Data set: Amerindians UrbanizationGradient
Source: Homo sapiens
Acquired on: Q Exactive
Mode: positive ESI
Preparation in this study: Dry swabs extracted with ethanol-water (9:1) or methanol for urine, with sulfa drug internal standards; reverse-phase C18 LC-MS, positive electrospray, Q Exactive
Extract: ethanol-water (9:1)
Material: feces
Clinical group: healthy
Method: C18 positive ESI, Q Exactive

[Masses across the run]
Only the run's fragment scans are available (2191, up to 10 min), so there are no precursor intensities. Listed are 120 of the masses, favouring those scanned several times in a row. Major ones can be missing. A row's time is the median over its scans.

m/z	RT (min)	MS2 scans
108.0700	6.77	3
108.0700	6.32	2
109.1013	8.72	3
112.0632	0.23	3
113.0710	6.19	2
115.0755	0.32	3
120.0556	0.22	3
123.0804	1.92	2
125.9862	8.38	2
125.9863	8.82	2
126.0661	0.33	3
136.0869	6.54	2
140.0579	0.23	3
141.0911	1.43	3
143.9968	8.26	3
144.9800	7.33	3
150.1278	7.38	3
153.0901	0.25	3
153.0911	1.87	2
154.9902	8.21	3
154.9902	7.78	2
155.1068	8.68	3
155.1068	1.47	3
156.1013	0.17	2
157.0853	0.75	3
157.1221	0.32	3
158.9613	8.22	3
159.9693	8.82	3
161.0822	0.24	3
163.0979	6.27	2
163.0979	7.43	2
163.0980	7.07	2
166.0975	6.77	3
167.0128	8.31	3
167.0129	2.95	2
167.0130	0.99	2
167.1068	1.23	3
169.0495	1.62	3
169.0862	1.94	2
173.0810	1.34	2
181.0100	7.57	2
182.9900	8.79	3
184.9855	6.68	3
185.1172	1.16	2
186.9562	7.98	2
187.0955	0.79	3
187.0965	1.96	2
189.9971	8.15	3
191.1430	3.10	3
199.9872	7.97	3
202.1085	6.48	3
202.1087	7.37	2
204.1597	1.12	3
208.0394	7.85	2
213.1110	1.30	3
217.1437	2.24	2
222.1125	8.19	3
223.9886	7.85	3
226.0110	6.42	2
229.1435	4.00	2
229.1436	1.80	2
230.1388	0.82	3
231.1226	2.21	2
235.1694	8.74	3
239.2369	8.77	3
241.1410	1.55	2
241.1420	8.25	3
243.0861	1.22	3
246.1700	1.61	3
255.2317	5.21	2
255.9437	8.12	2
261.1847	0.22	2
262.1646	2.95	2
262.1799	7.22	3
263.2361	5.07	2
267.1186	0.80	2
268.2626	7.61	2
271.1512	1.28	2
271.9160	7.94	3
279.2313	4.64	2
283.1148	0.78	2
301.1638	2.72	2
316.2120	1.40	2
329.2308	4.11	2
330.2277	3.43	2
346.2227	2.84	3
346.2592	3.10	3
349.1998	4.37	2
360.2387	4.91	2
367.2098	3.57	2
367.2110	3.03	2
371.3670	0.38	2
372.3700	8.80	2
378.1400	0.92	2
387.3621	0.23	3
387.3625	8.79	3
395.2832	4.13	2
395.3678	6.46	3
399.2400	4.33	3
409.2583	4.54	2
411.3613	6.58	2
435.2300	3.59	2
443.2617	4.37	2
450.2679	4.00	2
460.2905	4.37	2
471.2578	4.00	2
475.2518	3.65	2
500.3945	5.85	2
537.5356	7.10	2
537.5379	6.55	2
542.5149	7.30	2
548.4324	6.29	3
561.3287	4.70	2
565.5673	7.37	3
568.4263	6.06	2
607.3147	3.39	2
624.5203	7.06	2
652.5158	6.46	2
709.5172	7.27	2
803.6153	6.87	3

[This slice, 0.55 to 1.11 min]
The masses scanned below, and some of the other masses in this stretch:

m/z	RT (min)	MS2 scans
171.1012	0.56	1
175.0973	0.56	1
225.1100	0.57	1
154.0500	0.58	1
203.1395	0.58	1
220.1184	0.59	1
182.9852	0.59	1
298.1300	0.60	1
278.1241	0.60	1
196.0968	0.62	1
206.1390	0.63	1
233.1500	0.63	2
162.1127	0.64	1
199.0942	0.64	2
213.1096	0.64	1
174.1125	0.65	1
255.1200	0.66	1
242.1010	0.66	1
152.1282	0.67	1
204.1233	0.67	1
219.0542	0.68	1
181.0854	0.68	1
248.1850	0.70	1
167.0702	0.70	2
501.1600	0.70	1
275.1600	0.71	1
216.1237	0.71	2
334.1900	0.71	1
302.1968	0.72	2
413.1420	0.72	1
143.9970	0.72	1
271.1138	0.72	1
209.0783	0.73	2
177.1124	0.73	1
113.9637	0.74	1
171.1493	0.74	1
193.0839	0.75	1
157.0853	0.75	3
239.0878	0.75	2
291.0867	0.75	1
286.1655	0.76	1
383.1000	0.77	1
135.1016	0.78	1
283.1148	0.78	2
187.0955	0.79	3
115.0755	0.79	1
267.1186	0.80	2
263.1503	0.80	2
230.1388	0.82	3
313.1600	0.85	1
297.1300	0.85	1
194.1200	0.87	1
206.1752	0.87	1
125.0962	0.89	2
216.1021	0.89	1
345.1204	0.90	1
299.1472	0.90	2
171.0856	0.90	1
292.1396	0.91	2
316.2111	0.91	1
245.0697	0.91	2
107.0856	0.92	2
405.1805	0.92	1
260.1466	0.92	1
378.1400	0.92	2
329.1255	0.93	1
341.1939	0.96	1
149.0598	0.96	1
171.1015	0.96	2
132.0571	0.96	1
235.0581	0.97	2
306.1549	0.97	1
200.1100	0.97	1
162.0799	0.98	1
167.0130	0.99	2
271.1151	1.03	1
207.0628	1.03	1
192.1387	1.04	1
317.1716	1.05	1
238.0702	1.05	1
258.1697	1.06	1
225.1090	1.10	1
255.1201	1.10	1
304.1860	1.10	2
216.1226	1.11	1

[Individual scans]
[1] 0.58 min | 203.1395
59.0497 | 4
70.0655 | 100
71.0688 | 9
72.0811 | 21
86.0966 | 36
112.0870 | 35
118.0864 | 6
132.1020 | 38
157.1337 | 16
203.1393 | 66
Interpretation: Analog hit: Pro-ile | CCC(C)C(NC(=O)C1CCCN1)C(=O)O | [M+H]+ | delta -26.0157 | -C2H2. That gives C9H18N2O3 ([M+H]+). The link is tentative.
Peaks:
- 70.0655: C4H8N+ loss of C5H11NO3
- 72.0811: C4H10N+ loss of C5H9NO3
- 86.0966: C5H12N+ loss of C4H7NO3
- 132.1020: C6H14NO2+ loss of C3H5NO
- 157.1337: C8H17N2O+ loss of CH2O2
- 203.1393: C9H19N2O3+ precursor

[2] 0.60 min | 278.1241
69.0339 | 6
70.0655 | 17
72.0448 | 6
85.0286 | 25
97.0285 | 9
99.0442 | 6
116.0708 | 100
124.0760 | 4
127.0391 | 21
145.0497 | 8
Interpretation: Likely formula C11H19NO7 ([M+H]+, ion C11H20NO7+). Confidence 0.92. Class: Organooxygen compounds.
Peaks:
- 69.0339: C4H5O+
- 70.0655: C4H8N+
- 72.0448: C3H6NO+
- 85.0286: C4H5O2+ loss of C7H15NO5
- 97.0285: C5H5O2+ loss of C6H15NO5
- 99.0442: C5H7O2+ loss of C6H13NO5
- 116.0708: C5H10NO2+ loss of C6H10O5
- 124.0760: C7H10NO+ loss of C4H10O6
- 127.0391: C6H7O3+ loss of C5H13NO4
- 145.0497: C6H9O4+ loss of C5H11NO3

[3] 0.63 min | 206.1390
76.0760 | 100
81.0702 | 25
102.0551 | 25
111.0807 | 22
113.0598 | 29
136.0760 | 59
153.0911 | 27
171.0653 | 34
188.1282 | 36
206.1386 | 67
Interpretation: Likely Dexpanthenol, CC(C)(CO)C(O)C(=O)NCCCO or a close isomer (C9H19NO4, [M+H]+). Confidence 0.71.
Candidates for C9H19NO4 [M+H]+, with the chance of each:
- Dexpanthenol, CC(C)(CO)C(O)C(=O)NCCCO (33%)
- CC(C)(CO)C(O)C(=O)OCCCN (in silico) (3%)
- none of these (64%)
Peaks:
- 76.0760: C3H10NO+ loss of C6H10O3
- 81.0702: C6H9+
- 102.0551: C4H8NO2+ loss of C5H12O2
- 111.0807: C7H11O+
- 113.0598: C6H9O2+
- 136.0760: C8H10NO+
- 153.0911: C9H13O2+ loss of 2 H2O + NH3
- 188.1282: C9H18NO3+ loss of H2O
- 206.1386: C9H20NO4+ precursor

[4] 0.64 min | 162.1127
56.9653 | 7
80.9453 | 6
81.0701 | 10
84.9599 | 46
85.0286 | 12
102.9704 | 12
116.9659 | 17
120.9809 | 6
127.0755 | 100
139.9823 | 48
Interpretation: Likely formula C7H12O3 ([M+NH4]+, ion C7H16NO3+).

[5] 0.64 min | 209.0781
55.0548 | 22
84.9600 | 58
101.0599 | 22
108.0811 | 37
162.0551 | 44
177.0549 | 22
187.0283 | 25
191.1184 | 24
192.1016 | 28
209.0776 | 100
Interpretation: Fragments with one fitting formula: 55.0548 C4H7+.

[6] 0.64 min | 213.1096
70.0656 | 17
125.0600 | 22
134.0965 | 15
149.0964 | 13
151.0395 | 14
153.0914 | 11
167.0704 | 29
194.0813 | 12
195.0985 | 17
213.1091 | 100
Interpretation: Neutral losses: H2O to 195.0985. Fragments with one fitting formula: 134.0965 C9H12N+, 70.0656 C4H8N+. Possible markers: 70.0656 (proline immonium).

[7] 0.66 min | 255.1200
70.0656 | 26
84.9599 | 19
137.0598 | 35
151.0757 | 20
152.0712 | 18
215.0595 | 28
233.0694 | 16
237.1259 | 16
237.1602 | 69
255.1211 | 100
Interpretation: Unassigned.

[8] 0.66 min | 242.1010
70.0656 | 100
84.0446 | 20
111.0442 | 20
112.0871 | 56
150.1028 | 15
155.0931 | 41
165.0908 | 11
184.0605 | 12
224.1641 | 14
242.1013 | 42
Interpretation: Tentative composition C9H17NNaO5+. A better scan would help confirm this.

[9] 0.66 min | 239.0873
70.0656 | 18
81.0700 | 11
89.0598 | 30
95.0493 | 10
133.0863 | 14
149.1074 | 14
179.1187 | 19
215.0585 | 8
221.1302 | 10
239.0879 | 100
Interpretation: Fragments with one fitting formula: 89.0598 C4H9O2+, 81.0700 C6H9+, 70.0656 C4H8N+. Possible markers: 89.0598 (polyethylene glycol unit), 70.0656 (proline immonium).

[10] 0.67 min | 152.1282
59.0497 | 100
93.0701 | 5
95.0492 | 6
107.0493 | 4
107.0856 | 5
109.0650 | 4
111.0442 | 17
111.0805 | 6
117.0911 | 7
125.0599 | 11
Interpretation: Likely formula C6H14O3 ([M+NH4]+, ion C6H18NO3+). Confidence 0.98.
Peaks:
- 59.0497: C3H7O+
- 117.0911: C6H13O2+ loss of H2O + NH3

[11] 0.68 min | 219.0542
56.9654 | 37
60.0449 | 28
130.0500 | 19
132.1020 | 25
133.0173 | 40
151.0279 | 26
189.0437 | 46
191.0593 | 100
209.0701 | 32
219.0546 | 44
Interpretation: Probably not a sample metabolite as such: calcium adduct ion, CaC7H15O5+. Confidence 0.54.

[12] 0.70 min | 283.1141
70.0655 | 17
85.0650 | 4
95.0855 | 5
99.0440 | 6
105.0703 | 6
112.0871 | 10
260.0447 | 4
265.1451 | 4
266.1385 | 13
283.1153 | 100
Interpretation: Fragments with one fitting formula: 105.0703 C8H9+, 95.0855 C7H11+, 70.0655 C4H8N+. Possible markers: 70.0655 (proline immonium).

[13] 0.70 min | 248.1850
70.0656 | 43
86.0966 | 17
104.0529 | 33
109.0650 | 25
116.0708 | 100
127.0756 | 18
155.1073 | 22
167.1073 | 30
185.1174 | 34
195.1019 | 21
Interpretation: Fragments with one fitting formula: 116.0708 C5H10NO2+, 86.0966 C5H12N+, 70.0656 C4H8N+. Possible markers: 86.0966 (leucine or isoleucine immonium), 70.0656 (proline immonium). Ranked ion formulas (unconfirmed): C12H26NO4+ 0.36.

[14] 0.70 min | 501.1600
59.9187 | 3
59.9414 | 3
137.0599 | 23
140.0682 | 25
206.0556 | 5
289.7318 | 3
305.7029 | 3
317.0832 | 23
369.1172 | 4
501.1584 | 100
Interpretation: Ion formula C20H30NaO13+; adduct and structure open. Confidence 0.99.
Peaks:
- 137.0599: C8H9O2+
- 206.0556: C9H11NaO4+•
- 317.0832: C11H18NaO9+ loss of C9H12O4
- 501.1584: C20H30NaO13+ precursor

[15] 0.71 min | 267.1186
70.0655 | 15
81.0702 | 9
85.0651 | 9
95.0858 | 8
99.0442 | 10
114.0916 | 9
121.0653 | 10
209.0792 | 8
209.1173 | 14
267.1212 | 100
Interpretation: Fragments with one fitting formula: 121.0653 C8H9O+, 95.0858 C7H11+, 70.0655 C4H8N+. Possible markers: 70.0655 (proline immonium).

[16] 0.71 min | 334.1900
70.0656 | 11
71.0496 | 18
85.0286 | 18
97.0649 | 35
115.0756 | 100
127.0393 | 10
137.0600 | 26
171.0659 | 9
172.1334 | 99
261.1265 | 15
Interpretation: Fragments with one fitting formula: 85.0286 C4H5O2+, 71.0496 C4H7O+, 70.0656 C4H8N+.

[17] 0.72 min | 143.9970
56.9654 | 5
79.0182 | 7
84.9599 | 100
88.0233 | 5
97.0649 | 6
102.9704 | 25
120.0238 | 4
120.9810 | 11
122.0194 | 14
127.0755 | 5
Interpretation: Likely inorganic or metal-containing ion. Confidence 0.80.

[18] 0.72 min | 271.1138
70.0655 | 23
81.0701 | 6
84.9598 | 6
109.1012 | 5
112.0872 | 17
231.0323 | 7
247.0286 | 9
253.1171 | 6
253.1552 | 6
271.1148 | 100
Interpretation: Fragments with one fitting formula: 109.1012 C8H13+, 81.0701 C6H9+, 70.0655 C4H8N+. Possible markers: 70.0655 (proline immonium).

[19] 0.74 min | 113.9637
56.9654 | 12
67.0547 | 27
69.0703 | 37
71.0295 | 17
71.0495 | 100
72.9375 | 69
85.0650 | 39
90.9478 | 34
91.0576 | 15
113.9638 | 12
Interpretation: Unassigned.

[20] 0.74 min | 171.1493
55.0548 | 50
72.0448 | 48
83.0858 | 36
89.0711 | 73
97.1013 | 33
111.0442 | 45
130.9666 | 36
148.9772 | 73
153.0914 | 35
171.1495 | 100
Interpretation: Likely formula C9H18N2O ([M+H]+, ion C9H19N2O+). A better scan would help confirm this. Confidence 0.75.
Peaks:
- 55.0548: C4H7+ loss of C5H12N2O
- 72.0448: C3H6NO+ loss of C6H13N
- 83.0858: C6H11+ loss of C3H8N2O
- 89.0711: C3H9N2O+ loss of C6H10
- 97.1013: C7H13+ loss of C2H6N2O
- 171.1495: C9H19N2O+ precursor

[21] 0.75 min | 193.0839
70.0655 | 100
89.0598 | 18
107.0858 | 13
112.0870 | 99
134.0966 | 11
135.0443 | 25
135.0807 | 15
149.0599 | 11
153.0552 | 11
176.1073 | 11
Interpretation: Fragments with one fitting formula: 107.0858 C8H11+, 89.0598 C4H9O2+, 70.0655 C4H8N+. Possible markers: 89.0598 (polyethylene glycol unit), 70.0655 (proline immonium).

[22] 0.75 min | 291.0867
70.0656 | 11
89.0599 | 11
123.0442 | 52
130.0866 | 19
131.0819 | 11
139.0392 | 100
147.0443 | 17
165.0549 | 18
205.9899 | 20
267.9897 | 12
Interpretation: Fragments with one fitting formula: 89.0599 C4H9O2+, 70.0656 C4H8N+.

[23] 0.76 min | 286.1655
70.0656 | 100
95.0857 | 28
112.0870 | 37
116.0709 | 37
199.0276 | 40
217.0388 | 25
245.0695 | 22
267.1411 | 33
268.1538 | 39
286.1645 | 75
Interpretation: Tentative composition C14H24NO5+. Confidence 0.59.
Peaks:
- 70.0656: C4H8N+
- 95.0857: C7H11+ loss of C7H13NO5
- 116.0709: C5H10NO2+ loss of C9H14O3
- 268.1538: C14H22NO4+ loss of H2O
- 286.1645: C14H24NO5+ precursor

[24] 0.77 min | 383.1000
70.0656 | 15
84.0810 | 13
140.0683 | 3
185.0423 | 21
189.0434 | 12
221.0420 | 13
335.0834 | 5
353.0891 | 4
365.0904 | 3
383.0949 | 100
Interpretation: Neutral losses: H2O to 365.0904, CH2O to 353.0891. Fragments with one fitting formula: 84.0810 C5H10N+, 70.0656 C4H8N+. Possible markers: 84.0810 (lysine or pipecolate immonium), 70.0656 (proline immonium).

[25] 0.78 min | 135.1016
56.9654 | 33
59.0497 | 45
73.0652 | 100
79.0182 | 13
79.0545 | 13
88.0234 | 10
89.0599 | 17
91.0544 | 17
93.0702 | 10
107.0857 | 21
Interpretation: Tentatively 2-(2-Ethoxyethoxy)ethanol, CCOCCOCCO (C6H14O3, [M+H]+). Confidence 0.52.
Candidates for C6H14O3 [M+H]+, with the chance of each:
- 2-(2-Ethoxyethoxy)ethanol, CCOCCOCCO (52%)
- 2-(1-ethoxyethoxy)ethanol, CCOC(C)OCCO (4%)
- none of these (44%)
Peaks:
- 59.0497: C3H7O+ loss of C3H8O2
- 73.0652: C4H9O+ loss of C2H6O2
- 89.0599: C4H9O2+ loss of C2H6O

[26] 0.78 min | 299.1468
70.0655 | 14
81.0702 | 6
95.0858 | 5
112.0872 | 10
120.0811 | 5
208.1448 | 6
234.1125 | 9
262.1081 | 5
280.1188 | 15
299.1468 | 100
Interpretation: Fragments with one fitting formula: 120.0811 C8H10N+, 95.0858 C7H11+, 81.0702 C6H9+, 70.0655 C4H8N+. Possible markers: 120.0811 (phenylalanine immonium), 70.0655 (proline immonium).

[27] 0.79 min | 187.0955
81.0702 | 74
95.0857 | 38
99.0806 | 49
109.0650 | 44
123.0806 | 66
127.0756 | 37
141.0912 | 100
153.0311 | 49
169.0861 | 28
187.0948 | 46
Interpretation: Neutral losses: H2O to 169.0861, CH2O2 to 141.0912, C2H4O2 to 127.0756. Fragments with one fitting formula: 95.0857 C7H11+, 81.0702 C6H9+.

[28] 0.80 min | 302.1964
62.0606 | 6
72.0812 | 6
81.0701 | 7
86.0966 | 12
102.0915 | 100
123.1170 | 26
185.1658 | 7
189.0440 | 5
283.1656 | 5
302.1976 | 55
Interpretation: Tentatively CC1(C)CC(OC(=O)CCC(=O)O)CC(C)(C)N1CCO (C15H27NO5, [M+H]+). Confidence 0.62.
Candidates for C15H27NO5 [M+H]+, with the chance of each:
- CC1(C)CC(OC(=O)CCC(=O)O)CC(C)(C)N1CCO (62%)
- CC1(C)CC(O)CC(C)(C)N1CCOC(=O)CCC(=O)O (5%)
- CCON1C(C)(C)CC(OC(=O)CCC(=O)O)CC1(C)C (4%)
- CC(O)N1C(C)(C)CC(OC(=O)CCC(=O)O)CC1(C)C (3%)
- none of these (26%)
Peaks:
- 62.0606: C2H8NO+
- 72.0812: C4H10N+
- 81.0701: C6H9+
- 86.0966: C5H12N+
- 102.0915: C5H12NO+
- 123.1170: C9H15+ loss of C6H13NO5
- 302.1976: C15H28NO5+ precursor

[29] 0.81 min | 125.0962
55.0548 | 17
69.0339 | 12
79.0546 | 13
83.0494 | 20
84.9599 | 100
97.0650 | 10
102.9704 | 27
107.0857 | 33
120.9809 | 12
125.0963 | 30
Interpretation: Likely formula C8H12O ([M+H]+, ion C8H13O+). Much of the strong signal is not assigned to this ion.

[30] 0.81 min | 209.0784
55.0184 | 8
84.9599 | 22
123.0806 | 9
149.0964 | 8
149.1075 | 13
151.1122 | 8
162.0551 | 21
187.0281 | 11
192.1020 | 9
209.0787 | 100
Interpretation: Fragments with one fitting formula: 55.0184 C3H3O+.

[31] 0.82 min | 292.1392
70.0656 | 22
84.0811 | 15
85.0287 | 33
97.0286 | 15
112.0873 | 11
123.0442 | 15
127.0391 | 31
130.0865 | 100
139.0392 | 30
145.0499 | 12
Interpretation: Likely formula C12H21NO7 ([M+H]+, ion C12H22NO7+). A better scan would help confirm this. Confidence 0.79.
Peaks:
- 70.0656: C4H8N+
- 84.0811: C5H10N+
- 85.0287: C4H5O2+
- 97.0286: C5H5O2+ loss of C7H17NO5
- 123.0442: C7H7O2+
- 127.0391: C6H7O3+ loss of C6H15NO4
- 130.0865: C6H12NO2+ loss of C6H10O5
- 139.0392: C7H7O3+
- 145.0499: C6H9O4+ loss of C6H13NO3

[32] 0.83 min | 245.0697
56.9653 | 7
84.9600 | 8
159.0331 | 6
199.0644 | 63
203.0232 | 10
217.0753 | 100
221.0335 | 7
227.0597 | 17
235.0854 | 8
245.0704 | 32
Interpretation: Likely metal adduct ion. Confidence 0.85.

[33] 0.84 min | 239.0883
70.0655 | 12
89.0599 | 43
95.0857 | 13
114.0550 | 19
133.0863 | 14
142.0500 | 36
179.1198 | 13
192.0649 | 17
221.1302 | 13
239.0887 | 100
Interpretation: Fragments with one fitting formula: 95.0857 C7H11+, 89.0599 C4H9O2+. Possible markers: 89.0599 (polyethylene glycol unit).

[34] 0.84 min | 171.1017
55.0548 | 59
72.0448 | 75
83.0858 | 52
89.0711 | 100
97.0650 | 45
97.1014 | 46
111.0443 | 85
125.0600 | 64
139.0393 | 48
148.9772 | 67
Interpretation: Likely formula C9H14O3 ([M+H]+, ion C9H15O3+). Confidence 0.91.
Peaks:
- 55.0548: C4H7+ loss of C5H8O3
- 83.0858: C6H11+ loss of C3H4O3
- 97.0650: C6H9O+ loss of C3H6O2
- 97.1014: C7H13+ loss of C2H2O3
- 111.0443: C6H7O2+ loss of C3H8O
- 125.0600: C7H9O2+ loss of C2H6O

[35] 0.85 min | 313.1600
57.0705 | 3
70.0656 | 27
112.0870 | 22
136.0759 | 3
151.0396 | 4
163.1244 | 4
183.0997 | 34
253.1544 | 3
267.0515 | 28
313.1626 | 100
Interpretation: Fragments with one fitting formula: 70.0656 C4H8N+, 57.0705 C4H9+. Possible markers: 70.0656 (proline immonium).

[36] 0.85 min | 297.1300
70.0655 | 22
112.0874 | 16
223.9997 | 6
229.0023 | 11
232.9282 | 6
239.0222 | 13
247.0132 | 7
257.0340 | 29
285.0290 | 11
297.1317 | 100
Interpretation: Fragments with one fitting formula: 70.0655 C4H8N+. Possible markers: 70.0655 (proline immonium).

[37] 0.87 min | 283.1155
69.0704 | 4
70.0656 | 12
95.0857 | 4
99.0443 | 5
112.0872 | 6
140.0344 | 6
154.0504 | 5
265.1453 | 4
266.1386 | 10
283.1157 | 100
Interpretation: Fragments with one fitting formula: 95.0857 C7H11+, 70.0656 C4H8N+, 69.0704 C5H9+. Possible markers: 70.0656 (proline immonium).

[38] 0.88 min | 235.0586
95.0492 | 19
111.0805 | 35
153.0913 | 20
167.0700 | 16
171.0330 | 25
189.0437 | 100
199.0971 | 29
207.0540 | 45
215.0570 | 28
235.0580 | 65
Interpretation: Unknown.

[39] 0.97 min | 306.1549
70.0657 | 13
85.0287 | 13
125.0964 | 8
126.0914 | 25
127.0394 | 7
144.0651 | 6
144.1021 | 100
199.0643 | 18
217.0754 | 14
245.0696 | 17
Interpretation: Ion formula C13H24NO7+; adduct and structure open. Confidence 0.99.
Peaks:
- 70.0657: C4H8N+
- 85.0287: C4H5O2+
- 126.0914: C7H12NO+ loss of C6H12O6
- 127.0394: C6H7O3+ loss of C7H17NO4
- 144.0651: C6H10NO3+ loss of C7H14O4
- 144.1021: C7H14NO2+ loss of C6H10O5

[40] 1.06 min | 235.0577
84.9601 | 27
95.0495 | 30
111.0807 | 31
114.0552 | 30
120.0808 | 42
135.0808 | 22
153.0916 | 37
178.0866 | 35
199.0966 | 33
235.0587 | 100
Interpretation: Fragments with one fitting formula: 135.0808 C9H11O+, 114.0552 C5H8NO2+, 95.0495 C6H7O+.

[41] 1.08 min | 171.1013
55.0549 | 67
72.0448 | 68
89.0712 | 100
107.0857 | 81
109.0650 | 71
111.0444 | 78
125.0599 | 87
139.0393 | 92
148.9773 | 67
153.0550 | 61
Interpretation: Neutral losses: C2H6O to 125.0599, CH2O2 + H2O to 107.0857. Fragments with one fitting formula: 107.0857 C8H11+, 55.0549 C4H7+.

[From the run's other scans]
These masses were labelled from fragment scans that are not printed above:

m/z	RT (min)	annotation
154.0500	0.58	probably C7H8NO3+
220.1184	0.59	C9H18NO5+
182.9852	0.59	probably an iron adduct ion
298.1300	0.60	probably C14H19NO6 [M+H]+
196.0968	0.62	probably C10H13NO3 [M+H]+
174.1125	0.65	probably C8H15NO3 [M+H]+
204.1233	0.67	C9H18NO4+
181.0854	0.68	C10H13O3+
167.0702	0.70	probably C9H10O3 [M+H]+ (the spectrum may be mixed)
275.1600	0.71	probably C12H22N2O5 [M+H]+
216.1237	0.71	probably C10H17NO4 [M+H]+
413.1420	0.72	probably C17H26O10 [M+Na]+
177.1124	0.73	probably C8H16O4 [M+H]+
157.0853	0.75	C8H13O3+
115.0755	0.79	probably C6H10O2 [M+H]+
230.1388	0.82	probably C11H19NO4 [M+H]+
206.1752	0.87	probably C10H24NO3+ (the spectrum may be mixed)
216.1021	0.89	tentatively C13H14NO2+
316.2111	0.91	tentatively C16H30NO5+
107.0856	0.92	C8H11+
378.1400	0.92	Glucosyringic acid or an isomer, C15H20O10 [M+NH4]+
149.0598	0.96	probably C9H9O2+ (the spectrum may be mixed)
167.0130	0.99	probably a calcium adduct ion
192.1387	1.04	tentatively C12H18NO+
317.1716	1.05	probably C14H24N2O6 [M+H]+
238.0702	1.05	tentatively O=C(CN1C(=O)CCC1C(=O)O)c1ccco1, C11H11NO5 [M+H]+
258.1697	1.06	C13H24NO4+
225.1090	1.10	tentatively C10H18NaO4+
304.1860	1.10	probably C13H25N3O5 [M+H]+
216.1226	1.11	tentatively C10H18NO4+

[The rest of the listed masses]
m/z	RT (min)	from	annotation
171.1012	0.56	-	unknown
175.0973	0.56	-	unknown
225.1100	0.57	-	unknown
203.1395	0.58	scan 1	probably C9H18N2O3 [M+H]+
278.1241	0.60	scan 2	probably C11H19NO7 [M+H]+
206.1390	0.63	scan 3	likely Dexpanthenol or an isomer, C9H19NO4 [M+H]+
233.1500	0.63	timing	probably [M+NH4]+ of the molecule that gives 216.1237 (C10H17NO4)
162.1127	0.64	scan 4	probably C7H12O3 [M+NH4]+
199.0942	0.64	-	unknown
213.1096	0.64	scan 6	unknown
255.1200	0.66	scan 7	unknown
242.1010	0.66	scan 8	tentatively C9H17NNaO5+
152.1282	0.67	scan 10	probably C6H14O3 [M+NH4]+
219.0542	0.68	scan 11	probably a calcium adduct ion
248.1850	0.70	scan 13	unknown
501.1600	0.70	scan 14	C20H30NaO13+
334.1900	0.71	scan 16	unknown
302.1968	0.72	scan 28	tentatively CC1(C)CC(OC(=O)CCC(=O)O)CC(C)(C)N1CCO, C15H27NO5 [M+H]+, usually a lab contaminant
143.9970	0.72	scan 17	probably an inorganic or metal-containing ion
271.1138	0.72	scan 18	unknown
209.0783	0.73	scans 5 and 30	unknown
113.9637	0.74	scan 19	unknown
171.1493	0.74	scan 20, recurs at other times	probably C9H18N2O [M+H]+ (perhaps background, or a peak's tail)
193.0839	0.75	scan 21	unknown
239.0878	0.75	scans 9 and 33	unknown
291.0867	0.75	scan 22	unknown
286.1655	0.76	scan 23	tentatively C14H24NO5+
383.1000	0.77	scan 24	unknown
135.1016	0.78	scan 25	tentatively 2-(2-Ethoxyethoxy)ethanol, C6H14O3 [M+H]+, usually a lab contaminant
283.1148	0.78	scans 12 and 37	unknown
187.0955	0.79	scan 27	unknown
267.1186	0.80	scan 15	unknown
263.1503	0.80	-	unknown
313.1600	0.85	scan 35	unknown
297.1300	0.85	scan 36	unknown
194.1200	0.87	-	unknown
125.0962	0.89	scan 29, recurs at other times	probably C8H12O [M+H]+ (the spectrum may be mixed) (perhaps background, or a peak's tail)
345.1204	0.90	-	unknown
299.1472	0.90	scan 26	unknown
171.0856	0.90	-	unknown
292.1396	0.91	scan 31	probably C12H21NO7 [M+H]+
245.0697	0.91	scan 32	probably a metal adduct ion
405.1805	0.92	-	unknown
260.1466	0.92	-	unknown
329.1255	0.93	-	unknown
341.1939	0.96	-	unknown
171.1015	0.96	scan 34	probably C9H14O3 [M+H]+
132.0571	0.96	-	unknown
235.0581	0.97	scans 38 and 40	unknown
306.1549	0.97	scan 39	C13H24NO7+
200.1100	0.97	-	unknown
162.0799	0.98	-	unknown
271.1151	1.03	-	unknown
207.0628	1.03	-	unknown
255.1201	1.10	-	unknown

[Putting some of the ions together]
- At 0.71 min, 2 masses probably come from one molecule, C10H17NO4: 216.1237 [M+H]+ and 233.1500 [M+NH4]+.